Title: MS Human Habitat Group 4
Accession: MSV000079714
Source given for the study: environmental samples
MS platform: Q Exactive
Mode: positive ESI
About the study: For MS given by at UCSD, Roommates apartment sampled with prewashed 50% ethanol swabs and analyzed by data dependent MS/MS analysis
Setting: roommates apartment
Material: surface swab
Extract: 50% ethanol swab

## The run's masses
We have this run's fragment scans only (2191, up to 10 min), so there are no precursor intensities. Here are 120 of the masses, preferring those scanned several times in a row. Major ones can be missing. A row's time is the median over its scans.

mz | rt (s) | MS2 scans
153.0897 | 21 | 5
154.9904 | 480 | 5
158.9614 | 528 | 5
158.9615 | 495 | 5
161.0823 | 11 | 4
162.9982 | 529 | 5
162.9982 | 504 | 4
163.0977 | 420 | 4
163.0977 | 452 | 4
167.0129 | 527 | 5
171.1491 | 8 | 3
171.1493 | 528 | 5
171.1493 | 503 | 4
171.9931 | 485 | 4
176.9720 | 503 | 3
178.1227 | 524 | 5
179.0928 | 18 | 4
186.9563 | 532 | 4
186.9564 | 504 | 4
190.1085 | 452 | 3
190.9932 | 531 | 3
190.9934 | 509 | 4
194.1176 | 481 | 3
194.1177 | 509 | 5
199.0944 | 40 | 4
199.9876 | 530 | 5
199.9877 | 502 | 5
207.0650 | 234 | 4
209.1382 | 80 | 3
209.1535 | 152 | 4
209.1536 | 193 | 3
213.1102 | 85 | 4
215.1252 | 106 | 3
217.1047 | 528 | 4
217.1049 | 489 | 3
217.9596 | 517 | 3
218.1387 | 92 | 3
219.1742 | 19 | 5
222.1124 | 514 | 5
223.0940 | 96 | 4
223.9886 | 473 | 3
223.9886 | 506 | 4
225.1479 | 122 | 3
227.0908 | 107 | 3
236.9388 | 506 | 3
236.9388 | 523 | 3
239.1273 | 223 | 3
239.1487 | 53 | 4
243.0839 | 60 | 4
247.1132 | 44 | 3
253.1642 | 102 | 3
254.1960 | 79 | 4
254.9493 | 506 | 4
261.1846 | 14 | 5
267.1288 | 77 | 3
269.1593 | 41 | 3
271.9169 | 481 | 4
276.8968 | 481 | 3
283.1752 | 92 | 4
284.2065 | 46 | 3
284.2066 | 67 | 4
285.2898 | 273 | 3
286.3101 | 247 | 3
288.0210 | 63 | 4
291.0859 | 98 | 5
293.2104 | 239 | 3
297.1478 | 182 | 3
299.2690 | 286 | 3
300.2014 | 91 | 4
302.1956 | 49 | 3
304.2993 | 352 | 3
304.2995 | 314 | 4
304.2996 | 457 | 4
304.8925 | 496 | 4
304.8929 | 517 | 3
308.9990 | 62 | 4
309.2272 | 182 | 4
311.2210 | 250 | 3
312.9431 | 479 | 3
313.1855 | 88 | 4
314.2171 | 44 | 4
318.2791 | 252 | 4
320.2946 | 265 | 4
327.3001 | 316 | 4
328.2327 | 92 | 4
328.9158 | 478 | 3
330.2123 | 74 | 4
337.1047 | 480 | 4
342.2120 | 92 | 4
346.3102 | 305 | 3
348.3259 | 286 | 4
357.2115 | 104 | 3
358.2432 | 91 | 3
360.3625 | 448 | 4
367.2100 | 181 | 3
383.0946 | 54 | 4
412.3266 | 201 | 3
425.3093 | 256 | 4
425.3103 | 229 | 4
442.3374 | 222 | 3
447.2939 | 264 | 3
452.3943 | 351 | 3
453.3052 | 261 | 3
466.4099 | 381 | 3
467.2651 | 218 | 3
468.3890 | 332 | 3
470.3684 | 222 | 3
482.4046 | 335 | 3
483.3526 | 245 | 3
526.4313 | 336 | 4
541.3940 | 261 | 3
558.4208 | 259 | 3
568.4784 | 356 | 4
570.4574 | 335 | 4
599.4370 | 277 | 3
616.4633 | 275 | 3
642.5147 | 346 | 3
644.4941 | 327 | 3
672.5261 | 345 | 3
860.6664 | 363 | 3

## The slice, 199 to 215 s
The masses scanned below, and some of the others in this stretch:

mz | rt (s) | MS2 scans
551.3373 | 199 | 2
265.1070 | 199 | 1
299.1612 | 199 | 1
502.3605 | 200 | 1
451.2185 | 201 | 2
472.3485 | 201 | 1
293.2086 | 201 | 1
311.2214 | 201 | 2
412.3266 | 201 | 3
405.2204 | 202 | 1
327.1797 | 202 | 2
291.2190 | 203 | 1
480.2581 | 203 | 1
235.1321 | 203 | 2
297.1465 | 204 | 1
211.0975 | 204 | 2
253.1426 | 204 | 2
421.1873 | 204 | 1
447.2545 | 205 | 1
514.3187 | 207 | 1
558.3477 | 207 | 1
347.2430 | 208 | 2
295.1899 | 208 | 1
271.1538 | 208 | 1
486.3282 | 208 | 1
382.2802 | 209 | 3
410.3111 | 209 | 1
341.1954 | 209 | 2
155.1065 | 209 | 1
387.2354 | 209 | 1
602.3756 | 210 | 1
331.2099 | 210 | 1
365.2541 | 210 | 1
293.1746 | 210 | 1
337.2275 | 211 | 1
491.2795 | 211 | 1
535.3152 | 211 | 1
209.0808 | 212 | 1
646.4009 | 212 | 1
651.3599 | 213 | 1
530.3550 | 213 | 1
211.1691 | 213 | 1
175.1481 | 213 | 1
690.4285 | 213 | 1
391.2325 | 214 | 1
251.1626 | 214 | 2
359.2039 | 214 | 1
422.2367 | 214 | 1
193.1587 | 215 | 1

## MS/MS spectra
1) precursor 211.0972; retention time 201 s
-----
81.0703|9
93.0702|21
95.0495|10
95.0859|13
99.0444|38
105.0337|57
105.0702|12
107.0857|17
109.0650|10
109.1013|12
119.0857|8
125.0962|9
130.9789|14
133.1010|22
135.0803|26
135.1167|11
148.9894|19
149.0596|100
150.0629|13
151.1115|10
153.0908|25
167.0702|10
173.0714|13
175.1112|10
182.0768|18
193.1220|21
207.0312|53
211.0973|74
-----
C11H15O4+; most likely C11H14O4 as [M+H]+. No structure assigned. Confidence 0.94.
Peak formulas, by exact mass:
81.0703: C6H9+
93.0702: C7H9+
95.0495: C6H7O+
95.0859: C7H11+
99.0444: C5H7O2+
105.0337: C7H5O+
105.0702: C8H9+
107.0857: C8H11+
109.0650: C7H9O+
109.1013: C8H13+
119.0857: C9H11+ (C2H4O4 lost)
125.0962: C8H13O+ (C3H2O3 lost)
135.0803: C9H11O+ (C2H4O3 lost)
149.0596: C9H9O2+ (C2H6O2 lost)
153.0908: C9H13O2+ (C2H2O2 lost)
167.0702: C9H11O3+ (C2H4O lost)
211.0973: C11H15O4+ (precursor)
Possible structures for C11H14O4 [M+H]+ (probability):
2-(2-Hydroxyethoxy)ethyl benzoate, O=C(OCCOCCO)c1ccccc1, p=0.19
not listed, p=0.81

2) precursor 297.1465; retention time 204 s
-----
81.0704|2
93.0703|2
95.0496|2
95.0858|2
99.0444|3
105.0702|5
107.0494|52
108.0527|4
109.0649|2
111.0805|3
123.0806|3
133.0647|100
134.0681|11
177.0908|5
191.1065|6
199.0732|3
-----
Composition C19H21O3+; not identified further. Confidence 1.00.
Peak formulas, by exact mass:
105.0702: C8H9+
107.0494: C7H7O+
133.0647: C9H9O+
177.0908: C11H13O2+
191.1065: C12H15O2+

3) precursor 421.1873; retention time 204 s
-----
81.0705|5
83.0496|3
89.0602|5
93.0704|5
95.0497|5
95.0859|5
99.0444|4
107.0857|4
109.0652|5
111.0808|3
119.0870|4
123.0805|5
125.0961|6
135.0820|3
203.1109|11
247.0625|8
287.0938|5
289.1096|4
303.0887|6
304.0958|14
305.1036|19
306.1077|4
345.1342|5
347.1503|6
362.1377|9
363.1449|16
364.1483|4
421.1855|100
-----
Low-mass fragments fit 111.0808 C7H11O+, 109.0652 C7H9O+, 107.0857 C8H11+, 99.0444 C5H7O2+, 95.0859 C7H11+, 95.0497 C6H7O+, 93.0704 C7H9+, 89.0602 C4H9O2+, 83.0496 C5H7O+, 81.0705 C6H9+. Commonly read as 89.0602 (polyethylene glycol unit), though other structures fit.

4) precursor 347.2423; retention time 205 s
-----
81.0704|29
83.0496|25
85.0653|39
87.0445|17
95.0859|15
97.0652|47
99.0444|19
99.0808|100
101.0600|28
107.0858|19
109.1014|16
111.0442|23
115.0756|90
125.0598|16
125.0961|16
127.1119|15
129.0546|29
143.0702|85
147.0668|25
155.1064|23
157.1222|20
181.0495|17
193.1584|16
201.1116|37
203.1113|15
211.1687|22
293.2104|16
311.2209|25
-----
C18H35O6+; most likely C18H34O6 as [M+H]+. No structure assigned. Confidence 0.85.
Peak formulas, by exact mass:
81.0704: C6H9+
83.0496: C5H7O+
85.0653: C5H9O+
87.0445: C4H7O2+
95.0859: C7H11+
97.0652: C6H9O+
99.0444: C5H7O2+
99.0808: C6H11O+
101.0600: C5H9O2+
107.0858: C8H11+
109.1014: C8H13+
111.0442: C6H7O2+
115.0756: C6H11O2+
125.0598: C7H9O2+
125.0961: C8H13O+
127.1119: C8H15O+
129.0546: C6H9O3+
143.0702: C7H11O3+
155.1064: C9H15O2+
157.1222: C9H17O2+
201.1116: C10H17O4+
211.1687: C13H23O2+
293.2104: C18H29O3+ (3 H2O lost)
311.2209: C18H31O4+ (2 H2O lost)
Possible structures for C18H34O6 [M+H]+ (probability):
Sorbitan monolaurate, CCCCCCCCCCCC(=O)OCC(O)C1OCC(O)C1O, p=0.32
Phloionic acid, O=C(O)CCCCCCCC(O)C(O)CCCCCCCC(=O)O, p=0.04
6-(6,12-dihydroxydodecanoyloxy)hexanoic acid, O=C(O)CCCCCOC(=O)CCCCC(O)CCCCCCO, p=0.04
not listed, p=0.60

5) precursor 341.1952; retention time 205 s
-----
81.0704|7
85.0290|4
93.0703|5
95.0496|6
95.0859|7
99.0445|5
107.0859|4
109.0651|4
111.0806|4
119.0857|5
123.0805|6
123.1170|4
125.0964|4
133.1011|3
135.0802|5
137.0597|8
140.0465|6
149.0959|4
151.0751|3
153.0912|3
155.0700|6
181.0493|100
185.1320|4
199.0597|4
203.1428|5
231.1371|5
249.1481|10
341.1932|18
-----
Tentative composition C18H29O6+. This scan alone may not settle the call. Confidence 0.74.
Peak formulas, by exact mass:
81.0704: C6H9+
93.0703: C7H9+
95.0496: C6H7O+
95.0859: C7H11+
99.0445: C5H7O2+
107.0859: C8H11+
109.0651: C7H9O+
111.0806: C7H11O+
119.0857: C9H11+
123.0805: C8H11O+
123.1170: C9H15+
135.0802: C9H11O+
137.0597: C8H9O2+
155.0700: C8H11O3+
181.0493: C9H9O4+
185.1320: C14H17+
199.0597: C9H11O5+
203.1428: C14H19O+
249.1481: C15H21O3+ (C3H8O3 lost)
341.1932: C18H29O6+ (precursor)

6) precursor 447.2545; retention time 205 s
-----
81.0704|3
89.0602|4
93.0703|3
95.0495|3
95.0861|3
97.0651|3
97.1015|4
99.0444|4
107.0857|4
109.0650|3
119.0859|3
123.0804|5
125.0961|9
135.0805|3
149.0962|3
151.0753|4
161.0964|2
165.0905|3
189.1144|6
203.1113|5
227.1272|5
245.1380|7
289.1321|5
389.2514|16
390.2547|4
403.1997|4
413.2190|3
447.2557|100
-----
Low-mass fragments fit 119.0859 C9H11+, 109.0650 C7H9O+, 107.0857 C8H11+, 99.0444 C5H7O2+, 97.1015 C7H13+, 97.0651 C6H9O+, 95.0861 C7H11+, 95.0495 C6H7O+, 93.0703 C7H9+, 89.0602 C4H9O2+, 81.0704 C6H9+. Commonly read as 89.0602 (polyethylene glycol unit), though other structures fit.

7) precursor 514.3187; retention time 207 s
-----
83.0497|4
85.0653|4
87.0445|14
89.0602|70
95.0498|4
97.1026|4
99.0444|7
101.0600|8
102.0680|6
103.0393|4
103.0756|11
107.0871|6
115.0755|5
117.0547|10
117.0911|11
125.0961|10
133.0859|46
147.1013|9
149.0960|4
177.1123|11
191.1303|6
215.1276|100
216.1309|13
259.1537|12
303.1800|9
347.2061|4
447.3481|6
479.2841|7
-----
C23H48NO11+; most likely C23H44O11 as [M+NH4]+. No structure assigned. Confidence 0.76.
Peak formulas, by exact mass:
83.0497: C5H7O+
85.0653: C5H9O+
87.0445: C4H7O2+
89.0602: C4H9O2+
95.0498: C6H7O+
99.0444: C5H7O2+
101.0600: C5H9O2+
103.0393: C4H7O3+
103.0756: C5H11O2+
115.0755: C6H11O2+
117.0547: C5H9O3+
117.0911: C6H13O2+
125.0961: C8H13O+
147.1013: C7H15O3+
149.0960: C10H13O+
177.1123: C8H17O4+
215.1276: C11H19O4+
259.1537: C13H23O5+
479.2841: C23H43O10+ (H2O + NH3 lost)

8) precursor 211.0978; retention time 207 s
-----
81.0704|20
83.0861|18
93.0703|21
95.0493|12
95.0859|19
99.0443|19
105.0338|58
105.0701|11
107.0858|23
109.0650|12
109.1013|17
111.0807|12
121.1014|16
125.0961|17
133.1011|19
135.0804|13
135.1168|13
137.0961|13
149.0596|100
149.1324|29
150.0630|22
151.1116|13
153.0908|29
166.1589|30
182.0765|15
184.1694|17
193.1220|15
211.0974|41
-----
Low-mass fragments fit 135.1168 C10H15+, 121.1014 C9H13+, 111.0807 C7H11O+, 109.1013 C8H13+, 109.0650 C7H9O+, 107.0858 C8H11+, 105.0701 C8H9+, 99.0443 C5H7O2+, 95.0859 C7H11+, 95.0493 C6H7O+, 93.0703 C7H9+, 83.0861 C6H11+, 81.0704 C6H9+.

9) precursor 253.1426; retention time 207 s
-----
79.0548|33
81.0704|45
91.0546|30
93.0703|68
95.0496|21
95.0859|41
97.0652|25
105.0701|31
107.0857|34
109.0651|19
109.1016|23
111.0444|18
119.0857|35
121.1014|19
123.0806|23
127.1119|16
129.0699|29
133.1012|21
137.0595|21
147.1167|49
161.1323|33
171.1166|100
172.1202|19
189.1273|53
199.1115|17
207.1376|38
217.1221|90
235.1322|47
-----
A weak lead: FA 14:4;O2, C14H20O4, [M+H]+. Confidence 0.52.
Peak formulas, by exact mass:
79.0548: C6H7+
81.0704: C6H9+
91.0546: C7H7+
93.0703: C7H9+
95.0496: C6H7O+
95.0859: C7H11+
97.0652: C6H9O+
105.0701: C8H9+
107.0857: C8H11+
109.0651: C7H9O+
109.1016: C8H13+
111.0444: C6H7O2+
119.0857: C9H11+
121.1014: C9H13+
123.0806: C8H11O+
127.1119: C8H15O+
129.0699: C10H9+
137.0595: C8H9O2+
147.1167: C11H15+
161.1323: C12H17+ (C2H4O4 lost)
171.1166: C13H15+
189.1273: C13H17O+ (CH2O2 + H2O lost)
199.1115: C14H15O+ (3 H2O lost)
207.1376: C13H19O2+ (CH2O2 lost)
217.1221: C14H17O2+ (2 H2O lost)
235.1322: C14H19O3+ (H2O lost)

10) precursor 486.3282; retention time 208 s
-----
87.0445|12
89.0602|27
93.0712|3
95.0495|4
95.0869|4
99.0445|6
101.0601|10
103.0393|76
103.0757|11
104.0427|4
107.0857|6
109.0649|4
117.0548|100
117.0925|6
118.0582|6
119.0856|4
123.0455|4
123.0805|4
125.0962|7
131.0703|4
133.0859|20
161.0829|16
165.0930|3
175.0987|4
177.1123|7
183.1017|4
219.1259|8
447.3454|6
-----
C22H48NO10+; most likely C22H44O10 as [M+NH4]+. No structure assigned. Confidence 0.93.
Peak formulas, by exact mass:
87.0445: C4H7O2+
89.0602: C4H9O2+
95.0495: C6H7O+
99.0445: C5H7O2+
101.0601: C5H9O2+
103.0393: C4H7O3+
103.0757: C5H11O2+
107.0857: C8H11+
109.0649: C7H9O+
117.0548: C5H9O3+
119.0856: C9H11+
123.0805: C8H11O+
125.0962: C8H13O+
131.0703: C6H11O3+
161.0829: C10H11NO+•
177.1123: C8H17O4+
183.1017: C10H15O3+
Possible structures for C22H44O10 [M+NH4]+ (probability):
CCOC(=O)CCOCCOCCOCCOCCOCCOCCOCCOC(C)C, p=0.07
COCCOCCOCCOCCOCCOCCOCCOCCC(=O)OC(C)(C)C, p=0.04
not listed, p=0.89

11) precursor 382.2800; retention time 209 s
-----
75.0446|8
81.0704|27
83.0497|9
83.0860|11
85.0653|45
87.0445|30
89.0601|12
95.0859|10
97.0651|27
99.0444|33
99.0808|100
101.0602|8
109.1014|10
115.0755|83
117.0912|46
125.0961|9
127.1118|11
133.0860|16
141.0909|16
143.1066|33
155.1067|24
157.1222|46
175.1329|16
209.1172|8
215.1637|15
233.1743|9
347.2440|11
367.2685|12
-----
C18H40NO7+; most likely C18H36O7 as [M+NH4]+. No structure assigned. Confidence 0.78.
Peak formulas, by exact mass:
75.0446: C3H7O2+
81.0704: C6H9+
83.0497: C5H7O+
83.0860: C6H11+
85.0653: C5H9O+
87.0445: C4H7O2+
89.0601: C4H9O2+
95.0859: C7H11+
97.0651: C6H9O+
99.0444: C5H7O2+
99.0808: C6H11O+
101.0602: C5H9O2+
109.1014: C8H13+
115.0755: C6H11O2+
117.0912: C6H13O2+
125.0961: C8H13O+
127.1118: C8H15O+
141.0909: C8H13O2+
143.1066: C8H15O2+
155.1067: C9H15O2+
157.1222: C9H17O2+
175.1329: C9H19O3+
209.1172: C12H17O3+
233.1743: C12H25O4+
347.2440: C18H35O6+ (H2O + NH3 lost)

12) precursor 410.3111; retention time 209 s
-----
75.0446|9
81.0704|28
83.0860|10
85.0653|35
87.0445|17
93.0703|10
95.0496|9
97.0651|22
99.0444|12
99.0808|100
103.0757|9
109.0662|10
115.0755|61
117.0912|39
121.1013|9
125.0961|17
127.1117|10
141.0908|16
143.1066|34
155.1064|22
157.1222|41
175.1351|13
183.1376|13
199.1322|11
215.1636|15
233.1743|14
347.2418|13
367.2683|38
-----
Tentative formulas, best first: C20H44NO7+ 0.71. The first would be C20H40O7 as [M+NH4]+. If C20H44NO7+: peaks explained: 367.2683 C18H39O7+, 347.2418 C18H35O6+, 233.1743 C12H25O4+, 215.1636 C12H23O3+, 199.1322 C11H19O3+, 183.1376 C11H19O2+, 157.1222 C9H17O2+, 155.1064 C9H15O2+, 143.1066 C8H15O2+, 141.0908 C8H13O2+, 127.1117 C8H15O+, 125.0961 C8H13O+, 121.1013 C9H13+, 117.0912 C6H13O2+, 115.0755 C6H11O2+, 103.0757 C5H11O2+, 99.0808 C6H11O+, 99.0444 C5H7O2+, 97.0651 C6H9O+, 95.0496 C6H7O+, 93.0703 C7H9+, 87.0445 C4H7O2+, 85.0653 C5H9O+, 83.0860 C6H11+, 81.0704 C6H9+, 75.0446 C3H7O2+.

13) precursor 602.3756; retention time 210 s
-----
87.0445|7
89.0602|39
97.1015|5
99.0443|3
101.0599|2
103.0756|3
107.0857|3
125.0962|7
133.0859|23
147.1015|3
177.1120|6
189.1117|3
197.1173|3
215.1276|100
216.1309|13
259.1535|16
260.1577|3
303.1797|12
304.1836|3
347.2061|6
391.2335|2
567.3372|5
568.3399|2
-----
C27H56NO13+; most likely C27H52O13 as [M+NH4]+. No structure assigned. Confidence 0.97.
Peak formulas, by exact mass:
87.0445: C4H7O2+
89.0602: C4H9O2+
97.1015: C7H13+
125.0962: C8H13O+
177.1120: C8H17O4+
215.1276: C11H19O4+
259.1535: C13H23O5+
303.1797: C15H27O6+
567.3372: C27H51O12+ (H2O + NH3 lost)
Possible structures for C27H52O13 [M+NH4]+ (probability):
O=C(O)CCCCCCCC(=O)OCCOCCOCCOCCOCCOCCOCCOCCOCCO (in silico), p=0.15
O=C(CCCCCCCC(=O)OCCOCCOCCOCCOCCO)OCCOCCOCCOCCO (in silico), p=0.07
not listed, p=0.78

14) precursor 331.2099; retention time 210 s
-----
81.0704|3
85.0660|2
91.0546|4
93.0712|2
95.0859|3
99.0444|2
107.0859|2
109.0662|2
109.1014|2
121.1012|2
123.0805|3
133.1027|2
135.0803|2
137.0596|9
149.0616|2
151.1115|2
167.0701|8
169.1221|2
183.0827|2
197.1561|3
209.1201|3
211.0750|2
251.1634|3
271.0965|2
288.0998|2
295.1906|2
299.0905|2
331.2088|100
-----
Tentative composition C13H27N6O4+. The call may need more than this one scan. Confidence 0.67.
Peak formulas, by exact mass:
81.0704: C6H9+
91.0546: C7H7+
95.0859: C7H11+
99.0444: C5H7O2+
107.0859: C8H11+
109.1014: C8H13+
121.1012: C9H13+
123.0805: C8H11O+
135.0803: C9H11O+
137.0596: C8H9O2+
167.0701: C9H11O3+
331.2088: C13H27N6O4+ (precursor)

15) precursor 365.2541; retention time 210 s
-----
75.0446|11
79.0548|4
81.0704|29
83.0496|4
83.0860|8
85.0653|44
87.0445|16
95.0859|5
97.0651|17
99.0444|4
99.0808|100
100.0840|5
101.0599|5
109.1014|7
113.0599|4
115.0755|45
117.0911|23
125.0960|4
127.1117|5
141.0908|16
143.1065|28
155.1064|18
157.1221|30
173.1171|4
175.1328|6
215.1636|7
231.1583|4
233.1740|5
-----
Elutes with scan 11, and the two masses fit one molecule, C18H36O7, as [M+NH4]+ there and [M+H]+ here. Without that clue: Tentative formulas, best first: C18H37O7+ 0.59; C19H41O2S2+ 0.31; C19H33N4O3+ 0.10. The first would be C18H36O7 as [M+H]+. If C18H37O7+: fragment formulas: 233.1740 C12H25O4+, 215.1636 C12H23O3+, 175.1328 C9H19O3+, 157.1221 C9H17O2+, 155.1064 C9H15O2+, 143.1065 C8H15O2+, 141.0908 C8H13O2+, 127.1117 C8H15O+, 117.0911 C6H13O2+, 115.0755 C6H11O2+, 113.0599 C6H9O2+, 109.1014 C8H13+, 101.0599 C5H9O2+, 99.0808 C6H11O+, 97.0651 C6H9O+, 95.0859 C7H11+, 87.0445 C4H7O2+, 85.0653 C5H9O+, 83.0860 C6H11+, 81.0704 C6H9+, 75.0446 C3H7O2+.

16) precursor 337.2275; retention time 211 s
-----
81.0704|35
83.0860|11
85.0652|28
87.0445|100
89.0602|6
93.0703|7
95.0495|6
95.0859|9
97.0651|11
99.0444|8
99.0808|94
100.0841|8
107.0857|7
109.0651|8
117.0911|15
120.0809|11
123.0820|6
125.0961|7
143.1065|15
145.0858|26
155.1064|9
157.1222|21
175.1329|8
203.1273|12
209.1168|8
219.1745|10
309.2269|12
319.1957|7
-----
Low-mass fragments fit 120.0809 C8H10N+, 117.0911 C6H13O2+, 109.0651 C7H9O+, 107.0857 C8H11+, 99.0808 C6H11O+, 99.0444 C5H7O2+, 97.0651 C6H9O+, 95.0859 C7H11+, 95.0495 C6H7O+, 93.0703 C7H9+, 89.0602 C4H9O2+, 87.0445 C4H7O2+, 85.0652 C5H9O+, 83.0860 C6H11+, 81.0704 C6H9+.

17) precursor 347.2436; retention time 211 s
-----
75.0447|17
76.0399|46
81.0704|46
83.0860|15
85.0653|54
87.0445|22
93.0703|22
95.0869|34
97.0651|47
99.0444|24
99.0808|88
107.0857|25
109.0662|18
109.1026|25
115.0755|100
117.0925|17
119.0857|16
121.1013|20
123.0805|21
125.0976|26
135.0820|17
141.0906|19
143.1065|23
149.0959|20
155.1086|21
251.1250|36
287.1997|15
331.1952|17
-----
C18H35O6+; most likely C18H34O6 as [M+H]+. No structure assigned. This scan alone may not settle the call. Confidence 0.72.
Peak formulas, by exact mass:
75.0447: C3H7O2+
81.0704: C6H9+
83.0860: C6H11+
85.0653: C5H9O+
87.0445: C4H7O2+
93.0703: C7H9+
97.0651: C6H9O+
99.0444: C5H7O2+
99.0808: C6H11O+
107.0857: C8H11+
115.0755: C6H11O2+
119.0857: C9H11+
121.1013: C9H13+
123.0805: C8H11O+
141.0906: C8H13O2+
143.1065: C8H15O2+
149.0959: C10H13O+
Possible structures for C18H34O6 [M+H]+ (probability):
Sorbitan monolaurate, CCCCCCCCCCCC(=O)OCC(O)C1OCC(O)C1O, p=0.23
Phloionic acid, O=C(O)CCCCCCCC(O)C(O)CCCCCCCC(=O)O, p=0.03
6-(6,12-dihydroxydodecanoyloxy)hexanoic acid, O=C(O)CCCCCOC(=O)CCCCC(O)CCCCCCO, p=0.03
not listed, p=0.71

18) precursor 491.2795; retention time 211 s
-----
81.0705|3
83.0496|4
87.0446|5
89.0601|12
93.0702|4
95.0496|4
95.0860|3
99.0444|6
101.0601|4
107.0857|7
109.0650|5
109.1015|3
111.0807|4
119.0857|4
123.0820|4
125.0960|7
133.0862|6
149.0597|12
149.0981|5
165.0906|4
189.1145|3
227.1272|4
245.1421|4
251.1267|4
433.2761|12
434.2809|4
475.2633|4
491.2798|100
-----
Low-mass fragments fit 119.0857 C9H11+, 111.0807 C7H11O+, 109.1015 C8H13+, 109.0650 C7H9O+, 107.0857 C8H11+, 101.0601 C5H9O2+, 99.0444 C5H7O2+, 95.0860 C7H11+, 95.0496 C6H7O+, 93.0702 C7H9+, 89.0601 C4H9O2+, 87.0446 C4H7O2+, 83.0496 C5H7O+, 81.0705 C6H9+. Commonly read as 89.0601 (polyethylene glycol unit), though other structures fit.

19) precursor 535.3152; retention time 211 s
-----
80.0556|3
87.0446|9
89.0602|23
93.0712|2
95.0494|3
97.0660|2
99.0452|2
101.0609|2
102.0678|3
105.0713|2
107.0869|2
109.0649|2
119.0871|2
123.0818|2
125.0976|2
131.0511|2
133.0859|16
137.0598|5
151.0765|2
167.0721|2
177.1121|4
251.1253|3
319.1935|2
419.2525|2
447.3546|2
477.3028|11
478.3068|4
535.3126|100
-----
Low-mass fragments fit 109.0649 C7H9O+, 95.0494 C6H7O+, 89.0602 C4H9O2+, 87.0446 C4H7O2+. Commonly read as 89.0602 (polyethylene glycol unit), though other structures fit.

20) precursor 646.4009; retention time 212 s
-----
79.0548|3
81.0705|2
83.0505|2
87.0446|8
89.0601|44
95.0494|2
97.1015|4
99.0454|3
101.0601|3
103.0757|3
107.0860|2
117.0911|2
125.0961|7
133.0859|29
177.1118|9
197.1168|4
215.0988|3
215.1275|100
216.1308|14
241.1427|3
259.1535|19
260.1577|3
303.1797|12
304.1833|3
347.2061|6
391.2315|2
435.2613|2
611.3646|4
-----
C29H60NO14+; most likely C29H56O14 as [M+NH4]+. No structure assigned. Confidence 0.96.
Peak formulas, by exact mass:
87.0446: C4H7O2+
89.0601: C4H9O2+
97.1015: C7H13+
125.0961: C8H13O+
177.1118: C8H17O4+
215.1275: C11H19O4+
259.1535: C13H23O5+
303.1797: C15H27O6+
347.2061: C17H31O7+
Possible structures for C29H56O14 [M+NH4]+ (probability):
O=C(O)CCCCCCCC(=O)OCCOCCOCCOCCOCCOCCOCCOCCOCCOCCO (in silico), p=0.16
not listed, p=0.84

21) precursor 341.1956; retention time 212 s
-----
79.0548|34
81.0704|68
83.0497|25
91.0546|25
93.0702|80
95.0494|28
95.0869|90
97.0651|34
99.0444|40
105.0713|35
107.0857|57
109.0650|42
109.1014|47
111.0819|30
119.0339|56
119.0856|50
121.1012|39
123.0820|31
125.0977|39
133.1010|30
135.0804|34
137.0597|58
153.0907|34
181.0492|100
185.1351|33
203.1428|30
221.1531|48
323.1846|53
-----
Low-mass fragments fit 121.1012 C9H13+, 119.0856 C9H11+, 109.1014 C8H13+, 109.0650 C7H9O+, 107.0857 C8H11+, 99.0444 C5H7O2+, 97.0651 C6H9O+, 95.0494 C6H7O+, 93.0702 C7H9+, 91.0546 C7H7+, 83.0497 C5H7O+, 81.0704 C6H9+, 79.0548 C6H7+. Commonly read as 91.0546 (benzyl or tropylium), though other structures fit.

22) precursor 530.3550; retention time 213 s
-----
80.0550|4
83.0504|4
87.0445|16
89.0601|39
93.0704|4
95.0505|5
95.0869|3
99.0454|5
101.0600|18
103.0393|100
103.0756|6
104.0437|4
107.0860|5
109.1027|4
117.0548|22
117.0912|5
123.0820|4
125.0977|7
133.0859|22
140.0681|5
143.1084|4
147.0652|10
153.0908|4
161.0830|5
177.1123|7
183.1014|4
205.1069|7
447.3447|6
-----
Low-mass fragments fit 117.0548 C5H9O3+, 107.0860 C8H11+, 103.0756 C5H11O2+, 103.0393 C4H7O3+, 101.0600 C5H9O2+, 89.0601 C4H9O2+, 87.0445 C4H7O2+. Commonly read as 89.0601 (polyethylene glycol unit), though other structures fit.

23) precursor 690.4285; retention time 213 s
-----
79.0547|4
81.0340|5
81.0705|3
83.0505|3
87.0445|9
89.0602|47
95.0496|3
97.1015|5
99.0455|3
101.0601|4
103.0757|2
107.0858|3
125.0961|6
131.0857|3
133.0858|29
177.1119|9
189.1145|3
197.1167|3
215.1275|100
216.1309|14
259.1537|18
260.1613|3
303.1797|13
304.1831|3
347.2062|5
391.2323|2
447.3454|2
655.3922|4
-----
C31H64NO15+; most likely C31H60O15 as [M+NH4]+. No structure assigned. Confidence 0.94.
Peak formulas, by exact mass:
81.0340: C5H5O+
87.0445: C4H7O2+
89.0602: C4H9O2+
97.1015: C7H13+
125.0961: C8H13O+
177.1119: C8H17O4+
215.1275: C11H19O4+
259.1537: C13H23O5+
303.1797: C15H27O6+
347.2062: C17H31O7+
Possible structures for C31H60O15 [M+NH4]+ (probability):
O=C(O)CCCCCCCC(=O)OCCOCCOCCOCCOCCOCCOCCOCCOCCOCCOCCO (in silico), p=0.20
not listed, p=0.80

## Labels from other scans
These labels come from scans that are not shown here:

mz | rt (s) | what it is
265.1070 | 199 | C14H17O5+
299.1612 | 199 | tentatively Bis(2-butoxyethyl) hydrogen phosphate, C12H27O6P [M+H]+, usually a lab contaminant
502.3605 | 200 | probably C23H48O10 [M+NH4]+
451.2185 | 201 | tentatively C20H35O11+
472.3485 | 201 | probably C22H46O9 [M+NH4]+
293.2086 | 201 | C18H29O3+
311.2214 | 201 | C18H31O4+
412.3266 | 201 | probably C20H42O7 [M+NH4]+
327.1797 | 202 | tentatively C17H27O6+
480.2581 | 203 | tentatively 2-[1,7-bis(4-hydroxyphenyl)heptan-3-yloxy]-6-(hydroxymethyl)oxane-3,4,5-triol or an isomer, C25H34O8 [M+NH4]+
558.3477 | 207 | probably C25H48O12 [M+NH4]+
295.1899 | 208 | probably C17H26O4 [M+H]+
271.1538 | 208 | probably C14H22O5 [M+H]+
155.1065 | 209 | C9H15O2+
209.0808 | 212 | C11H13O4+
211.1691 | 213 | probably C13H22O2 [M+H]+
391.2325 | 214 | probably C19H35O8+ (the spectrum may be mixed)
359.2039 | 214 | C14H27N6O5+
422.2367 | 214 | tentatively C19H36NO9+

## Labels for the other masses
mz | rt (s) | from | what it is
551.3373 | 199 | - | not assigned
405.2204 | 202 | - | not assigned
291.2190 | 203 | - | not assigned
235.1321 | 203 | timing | probably [M+H-H2O]+ of the molecule that gives 253.1426 (tentatively FA 14:4;O2)
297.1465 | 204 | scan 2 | C19H21O3+
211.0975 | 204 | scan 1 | probably C11H14O4 [M+H]+
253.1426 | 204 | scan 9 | tentatively FA 14:4;O2, C14H20O4 [M+H]+
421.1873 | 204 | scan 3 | not assigned
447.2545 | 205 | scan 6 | not assigned
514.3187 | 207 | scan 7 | probably C23H44O11 [M+NH4]+
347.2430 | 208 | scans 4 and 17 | probably C18H34O6 [M+H]+
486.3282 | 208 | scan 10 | probably C22H44O10 [M+NH4]+
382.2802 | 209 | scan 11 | probably C18H36O7 [M+NH4]+
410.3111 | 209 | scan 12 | not assigned
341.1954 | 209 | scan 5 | tentatively C18H29O6+
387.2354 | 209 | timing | probably [M+Na]+ of the molecule that gives 382.2802 (C18H36O7)
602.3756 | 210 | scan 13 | probably C27H52O13 [M+NH4]+
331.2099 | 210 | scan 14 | tentatively C13H27N6O4+
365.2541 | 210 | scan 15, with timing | probably [M+H]+ of the molecule that gives 382.2802 (C18H36O7)
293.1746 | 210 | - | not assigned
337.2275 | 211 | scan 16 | not assigned
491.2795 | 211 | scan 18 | not assigned
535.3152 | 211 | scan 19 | not assigned
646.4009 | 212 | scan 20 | probably C29H56O14 [M+NH4]+
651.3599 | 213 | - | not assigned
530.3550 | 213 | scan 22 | not assigned
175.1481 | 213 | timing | probably [M+H-2H2O]+ of the molecule that gives 211.1691 (C13H22O2)
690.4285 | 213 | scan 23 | probably C31H60O15 [M+NH4]+
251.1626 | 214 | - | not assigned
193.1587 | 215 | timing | probably [M+H-H2O]+ of the molecule that gives 211.1691 (C13H22O2)

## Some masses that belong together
- At 204 s, 2 masses probably come from one molecule, tentatively FA 14:4;O2 (C14H20O4): 253.1426 [M+H]+ and 235.1321 [M+H-H2O]+.
- At 209 s, 3 masses probably come from one molecule, C18H36O7: 382.2802 [M+NH4]+, 365.2541 [M+H]+ and 387.2354 [M+Na]+.
- At 213 s, 3 masses probably come from one molecule, C13H22O2: 211.1691 [M+H]+, 193.1587 [M+H-H2O]+ and 175.1481 [M+H-2H2O]+.